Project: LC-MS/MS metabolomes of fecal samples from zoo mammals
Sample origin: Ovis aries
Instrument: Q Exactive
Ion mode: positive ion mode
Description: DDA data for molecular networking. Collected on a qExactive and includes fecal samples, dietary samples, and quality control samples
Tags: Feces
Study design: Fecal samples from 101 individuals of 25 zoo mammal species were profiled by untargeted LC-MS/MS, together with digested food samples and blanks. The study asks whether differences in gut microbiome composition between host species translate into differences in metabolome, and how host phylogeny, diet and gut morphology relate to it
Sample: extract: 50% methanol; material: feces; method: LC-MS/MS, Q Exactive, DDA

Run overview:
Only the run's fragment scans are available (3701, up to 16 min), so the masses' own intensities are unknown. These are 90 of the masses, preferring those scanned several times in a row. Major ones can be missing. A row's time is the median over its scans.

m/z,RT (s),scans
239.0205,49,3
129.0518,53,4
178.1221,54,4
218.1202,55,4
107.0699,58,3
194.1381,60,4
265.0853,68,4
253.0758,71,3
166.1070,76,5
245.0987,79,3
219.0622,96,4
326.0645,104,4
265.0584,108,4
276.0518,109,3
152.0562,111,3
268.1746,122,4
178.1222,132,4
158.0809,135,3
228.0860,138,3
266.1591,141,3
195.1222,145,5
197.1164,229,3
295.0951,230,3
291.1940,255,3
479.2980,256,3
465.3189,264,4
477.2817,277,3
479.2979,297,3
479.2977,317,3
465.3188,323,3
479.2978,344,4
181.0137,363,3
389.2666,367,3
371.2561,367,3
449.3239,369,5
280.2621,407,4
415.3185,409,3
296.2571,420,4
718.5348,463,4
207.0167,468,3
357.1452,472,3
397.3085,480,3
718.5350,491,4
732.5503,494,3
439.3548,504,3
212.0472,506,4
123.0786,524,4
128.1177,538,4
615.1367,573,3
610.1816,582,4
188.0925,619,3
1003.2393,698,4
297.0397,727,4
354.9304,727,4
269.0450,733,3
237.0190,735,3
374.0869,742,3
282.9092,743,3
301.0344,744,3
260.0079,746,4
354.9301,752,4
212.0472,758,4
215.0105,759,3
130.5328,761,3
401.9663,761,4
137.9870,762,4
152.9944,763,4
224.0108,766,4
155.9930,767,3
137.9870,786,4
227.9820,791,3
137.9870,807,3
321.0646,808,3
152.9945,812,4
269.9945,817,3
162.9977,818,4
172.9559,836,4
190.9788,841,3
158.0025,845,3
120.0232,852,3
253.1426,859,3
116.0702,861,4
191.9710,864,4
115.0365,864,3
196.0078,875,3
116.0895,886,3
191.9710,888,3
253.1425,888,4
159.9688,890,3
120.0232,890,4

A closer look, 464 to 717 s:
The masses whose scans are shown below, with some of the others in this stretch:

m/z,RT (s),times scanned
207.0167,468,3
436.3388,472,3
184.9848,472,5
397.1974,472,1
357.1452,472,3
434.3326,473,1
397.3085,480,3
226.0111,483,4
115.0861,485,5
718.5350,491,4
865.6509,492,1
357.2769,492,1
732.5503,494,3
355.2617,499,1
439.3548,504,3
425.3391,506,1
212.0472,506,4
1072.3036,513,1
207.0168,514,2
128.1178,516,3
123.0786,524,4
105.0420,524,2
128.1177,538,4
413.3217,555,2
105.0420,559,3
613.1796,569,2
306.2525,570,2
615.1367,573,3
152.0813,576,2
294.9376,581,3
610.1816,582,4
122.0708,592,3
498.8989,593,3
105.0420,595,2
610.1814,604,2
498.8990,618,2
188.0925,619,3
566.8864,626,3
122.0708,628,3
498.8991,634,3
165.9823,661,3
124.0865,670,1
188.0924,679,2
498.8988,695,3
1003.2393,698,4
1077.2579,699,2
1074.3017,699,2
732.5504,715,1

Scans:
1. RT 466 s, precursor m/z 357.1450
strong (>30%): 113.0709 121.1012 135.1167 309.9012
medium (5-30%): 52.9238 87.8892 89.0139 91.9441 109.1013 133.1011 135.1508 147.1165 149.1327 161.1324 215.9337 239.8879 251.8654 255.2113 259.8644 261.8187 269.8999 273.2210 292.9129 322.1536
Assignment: By mass alone: 161.1324 C12H17+, 149.1327 C11H17+, 147.1165 C11H15+, 135.1167 C10H15+, 133.1011 C10H13+, 121.1012 C9H13+, 113.0709 C5H9N2O+, 109.1013 C8H13+. No confident formula. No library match.

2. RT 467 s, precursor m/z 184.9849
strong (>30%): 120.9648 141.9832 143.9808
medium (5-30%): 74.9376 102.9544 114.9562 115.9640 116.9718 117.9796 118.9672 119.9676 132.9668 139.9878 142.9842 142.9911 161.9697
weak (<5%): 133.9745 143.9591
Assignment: Reads as inorganic or metal-containing ion.

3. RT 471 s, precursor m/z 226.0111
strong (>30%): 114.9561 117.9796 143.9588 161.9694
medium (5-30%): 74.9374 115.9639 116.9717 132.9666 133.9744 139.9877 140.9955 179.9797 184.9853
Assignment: Reads as inorganic or metal-containing ion.

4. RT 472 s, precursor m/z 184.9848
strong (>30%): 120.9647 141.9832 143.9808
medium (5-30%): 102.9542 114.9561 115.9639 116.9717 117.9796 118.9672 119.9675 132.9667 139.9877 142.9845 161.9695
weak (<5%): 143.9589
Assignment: Reads as inorganic or metal-containing ion.

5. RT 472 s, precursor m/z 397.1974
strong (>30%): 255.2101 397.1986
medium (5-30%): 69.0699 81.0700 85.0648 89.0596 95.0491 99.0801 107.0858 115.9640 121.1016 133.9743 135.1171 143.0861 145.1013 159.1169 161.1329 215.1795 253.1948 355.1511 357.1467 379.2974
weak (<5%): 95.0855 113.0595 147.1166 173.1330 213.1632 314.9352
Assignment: Best ion formula, uncertain: C22H30NaO5+. This scan alone may not settle the call.
Assigned peaks:
- 397.1986 C22H30NaO5+ (precursor)
- 355.1511 C19H24NaO5+ loss of C3H6
- 255.2101 C19H27+
- 253.1948 C19H25+
- 215.1795 C16H23+
- 213.1632 C16H21+
- 173.1330 C13H17+
- 161.1329 C12H17+
- 159.1169 C12H15+
- 147.1166 C11H15+
- 145.1013 C11H13+
- 143.0861 C11H11+
- 135.1171 C10H15+
- 121.1016 C9H13+
- 113.0595 C6H9O2+
- 107.0858 C8H11+
- 99.0801 C6H11O+
- 95.0855 C7H11+
- 95.0491 C6H7O+
- 85.0648 C5H9O+
- 81.0700 C6H9+
- 69.0699 C5H9+

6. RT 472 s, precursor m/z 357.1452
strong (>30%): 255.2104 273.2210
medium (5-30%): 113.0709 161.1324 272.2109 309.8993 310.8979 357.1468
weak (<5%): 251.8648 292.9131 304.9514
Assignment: By mass alone: 161.1324 C12H17+, 113.0709 C5H9N2O+. No confident formula. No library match.

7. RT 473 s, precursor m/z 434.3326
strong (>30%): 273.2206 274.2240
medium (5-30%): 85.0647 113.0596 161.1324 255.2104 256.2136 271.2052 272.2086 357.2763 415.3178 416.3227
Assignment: By mass alone: 161.1324 C12H17+, 113.0596 C6H9O2+, 85.0647 C5H9O+. No confident formula. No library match.

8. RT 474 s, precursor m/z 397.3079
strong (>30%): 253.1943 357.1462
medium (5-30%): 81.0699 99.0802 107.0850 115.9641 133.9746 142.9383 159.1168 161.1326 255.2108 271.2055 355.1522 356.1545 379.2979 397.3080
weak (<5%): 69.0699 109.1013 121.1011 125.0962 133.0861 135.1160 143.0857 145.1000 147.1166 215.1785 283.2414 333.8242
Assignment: Composition C27H41O2+; not identified further. This scan alone may not settle the call.

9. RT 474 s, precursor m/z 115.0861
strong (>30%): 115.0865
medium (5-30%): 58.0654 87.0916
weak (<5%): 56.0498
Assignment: Ion C5H11N2O+, likely [M+H]+ of C5H10N2O; structure open.
Assigned peaks:
- 115.0865 C5H11N2O+ (precursor)
- 87.0916 C4H11N2+ loss of CO
- 58.0654 C3H8N+ loss of C2H3NO
- 56.0498 C3H6N+ loss of C2H5NO
Possible structures for C5H10N2O [M+H]+ (probability):
- 1,3-Dimethyl-2-imidazolidinone, CN1CCN(C)C1=O 0.34
- 1-methylpiperazin-2-one, CN1CCNCC1=O 0.07
- something else 0.59

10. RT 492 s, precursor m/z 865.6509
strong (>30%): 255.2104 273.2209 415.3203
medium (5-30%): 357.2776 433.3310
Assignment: Composition C54H89O8+; not identified further.
Assigned peaks:
- 433.3310 C27H45O4+
- 415.3203 C27H43O3+
- 357.2776 C24H37O2+
- 273.2209 C19H29O+
- 255.2104 C19H27+

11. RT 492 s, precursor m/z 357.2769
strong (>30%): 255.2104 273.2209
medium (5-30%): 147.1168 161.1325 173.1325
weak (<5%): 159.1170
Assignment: Composition C24H37O2+; not identified further.
Assigned peaks:
- 273.2209 C19H29O+ loss of C5H8O
- 255.2104 C19H27+
- 173.1325 C13H17+
- 161.1325 C12H17+
- 159.1170 C12H15+
- 147.1168 C11H15+

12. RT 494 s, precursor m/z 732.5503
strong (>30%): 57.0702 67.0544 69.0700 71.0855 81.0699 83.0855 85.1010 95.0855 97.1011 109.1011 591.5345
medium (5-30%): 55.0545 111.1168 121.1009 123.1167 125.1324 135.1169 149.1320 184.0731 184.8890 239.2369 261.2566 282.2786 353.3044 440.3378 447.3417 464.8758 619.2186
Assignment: Composition C40H79NO8P+; not identified further. Likely class: Glycerophospholipids.
Assigned peaks:
- 591.5345 C38H71O4+
- 440.3378 C25H46NO5+
- 353.3044 C22H41O3+
- 282.2786 C18H36NO+
- 261.2566 C19H33+
- 239.2369 C16H31O+
- 184.0731 C5H15NO4P+
- 149.1320 C11H17+
- 135.1169 C10H15+
- 125.1324 C9H17+
- 123.1167 C9H15+
- 121.1009 C9H13+
- 111.1168 C8H15+
- 109.1011 C8H13+
- 97.1011 C7H13+
- 95.0855 C7H11+
- 85.1010 C6H13+
- 83.0855 C6H11+
- 81.0699 C6H9+
- 71.0855 C5H11+
- 69.0700 C5H9+
- 67.0544 C5H7+
- 57.0702 C4H9+
- 55.0545 C4H7+

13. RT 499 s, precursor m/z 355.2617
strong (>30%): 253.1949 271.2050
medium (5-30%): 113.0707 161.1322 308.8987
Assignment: Best ion formula, uncertain: C24H35O2+.
Assigned peaks:
- 271.2050 C19H27O+ loss of C5H8O
- 253.1949 C19H25+
- 161.1322 C12H17+

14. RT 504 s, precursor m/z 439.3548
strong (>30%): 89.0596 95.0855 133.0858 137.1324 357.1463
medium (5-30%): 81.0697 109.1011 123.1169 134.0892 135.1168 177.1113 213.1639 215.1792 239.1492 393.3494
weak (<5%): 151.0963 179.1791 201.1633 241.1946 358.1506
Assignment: Composition C30H47O2+; not identified further.
Assigned peaks:
- 241.1946 C18H25+
- 215.1792 C16H23+
- 213.1639 C16H21+
- 201.1633 C15H21+
- 179.1791 C13H23+
- 137.1324 C10H17+
- 135.1168 C10H15+
- 123.1169 C9H15+
- 109.1011 C8H13+
- 95.0855 C7H11+
- 81.0697 C6H9+
Possible structures for C30H48O3 [M+H-H2O]+ (probability):
- Betulinic Acid, C=C(C)C1CCC2(C(=O)O)CCC3(C)C(CCC4C5(C)CCC(O)C(C)(C)C5CCC43C)C12 0.28
- something else 0.72

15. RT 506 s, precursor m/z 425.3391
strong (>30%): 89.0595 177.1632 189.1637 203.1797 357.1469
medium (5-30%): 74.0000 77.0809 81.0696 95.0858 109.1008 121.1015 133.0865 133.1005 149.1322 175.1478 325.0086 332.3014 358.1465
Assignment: Best ion formula, uncertain: C29H45O2+.
Assigned peaks:
- 203.1797 C15H23+
- 189.1637 C14H21+
- 177.1632 C13H21+
- 175.1478 C13H19+
- 149.1322 C11H17+
- 133.1005 C10H13+
- 121.1015 C9H13+
- 109.1008 C8H13+
- 95.0858 C7H11+
- 81.0696 C6H9+

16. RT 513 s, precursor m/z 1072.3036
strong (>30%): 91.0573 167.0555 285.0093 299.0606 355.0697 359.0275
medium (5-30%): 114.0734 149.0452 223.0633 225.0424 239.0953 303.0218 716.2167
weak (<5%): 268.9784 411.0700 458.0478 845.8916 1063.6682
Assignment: Reads as siloxane background ion.

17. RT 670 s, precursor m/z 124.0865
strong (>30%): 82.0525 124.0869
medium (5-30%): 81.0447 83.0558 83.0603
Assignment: Ion C6H10N3+, likely [M+H]+ of C6H9N3; structure open.
Assigned peaks:
- 124.0869 C6H10N3+ (precursor)
- 83.0603 C4H7N2+ loss of C2H3N
- 81.0447 C4H5N2+ loss of C2H5N

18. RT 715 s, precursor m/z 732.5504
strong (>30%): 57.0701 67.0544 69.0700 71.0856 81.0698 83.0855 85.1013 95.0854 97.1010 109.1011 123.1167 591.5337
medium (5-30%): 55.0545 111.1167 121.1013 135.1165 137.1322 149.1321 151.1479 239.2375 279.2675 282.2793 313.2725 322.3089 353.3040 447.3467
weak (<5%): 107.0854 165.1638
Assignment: PE 35:1, C40H78NO8P, [M+H]+; phosphatidylethanolamine by its class-specific fragments. Sum composition; the individual chains are not resolved.
Assigned peaks:
- 591.5337 C38H71O4+
- 353.3040 C22H41O3+
- 322.3089 C21H40NO+
- 313.2725 C19H37O3+
- 282.2793 C18H36NO+
- 279.2675 C19H35O+
- 239.2375 C16H31O+
- 165.1638 C12H21+
- 151.1479 C11H19+
- 149.1321 C11H17+
- 137.1322 C10H17+
- 135.1165 C10H15+
- 123.1167 C9H15+
- 121.1013 C9H13+
- 111.1167 C8H15+
- 109.1011 C8H13+
- 107.0854 C8H11+
- 97.1010 C7H13+
- 95.0854 C7H11+
- 85.1013 C6H13+
- 83.0855 C6H11+
- 81.0698 C6H9+
- 71.0856 C5H11+
- 69.0700 C5H9+
- 67.0544 C5H7+
- 57.0701 C4H9+
- 55.0545 C4H7+

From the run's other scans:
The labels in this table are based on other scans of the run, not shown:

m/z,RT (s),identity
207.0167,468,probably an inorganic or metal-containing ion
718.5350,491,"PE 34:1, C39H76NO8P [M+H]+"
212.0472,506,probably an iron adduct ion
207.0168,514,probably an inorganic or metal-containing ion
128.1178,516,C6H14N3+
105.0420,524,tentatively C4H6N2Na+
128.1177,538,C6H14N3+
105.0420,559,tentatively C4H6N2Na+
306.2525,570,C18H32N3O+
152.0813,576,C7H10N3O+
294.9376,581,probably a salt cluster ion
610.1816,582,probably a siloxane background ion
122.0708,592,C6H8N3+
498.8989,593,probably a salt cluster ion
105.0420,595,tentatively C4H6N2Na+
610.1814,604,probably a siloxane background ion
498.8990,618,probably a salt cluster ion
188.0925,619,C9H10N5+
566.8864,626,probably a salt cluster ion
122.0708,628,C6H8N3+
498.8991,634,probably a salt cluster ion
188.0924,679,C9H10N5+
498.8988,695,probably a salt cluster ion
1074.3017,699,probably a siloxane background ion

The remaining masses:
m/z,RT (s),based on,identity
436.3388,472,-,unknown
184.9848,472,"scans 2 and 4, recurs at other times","probably an inorganic or metal-containing ion (perhaps background, or a peak's tail)"
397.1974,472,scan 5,tentatively C22H30NaO5+
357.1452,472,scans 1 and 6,unknown
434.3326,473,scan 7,unknown
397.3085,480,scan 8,probably C27H41O2+
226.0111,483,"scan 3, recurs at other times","probably an inorganic or metal-containing ion (perhaps background, or a peak's tail)"
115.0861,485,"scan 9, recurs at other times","probably C5H10N2O [M+H]+ (perhaps background, or a peak's tail)"
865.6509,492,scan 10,C54H89O8+
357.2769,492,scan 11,C24H37O2+
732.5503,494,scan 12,C40H79NO8P+
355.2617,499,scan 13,tentatively C24H35O2+
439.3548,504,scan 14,C30H47O2+
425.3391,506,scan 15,tentatively C29H45O2+
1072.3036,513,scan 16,probably a siloxane background ion
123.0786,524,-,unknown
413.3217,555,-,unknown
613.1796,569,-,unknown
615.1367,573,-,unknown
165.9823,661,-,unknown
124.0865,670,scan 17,probably C6H9N3 [M+H]+
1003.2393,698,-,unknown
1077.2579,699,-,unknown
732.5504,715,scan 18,"PE 35:1, C40H78NO8P [M+H]+"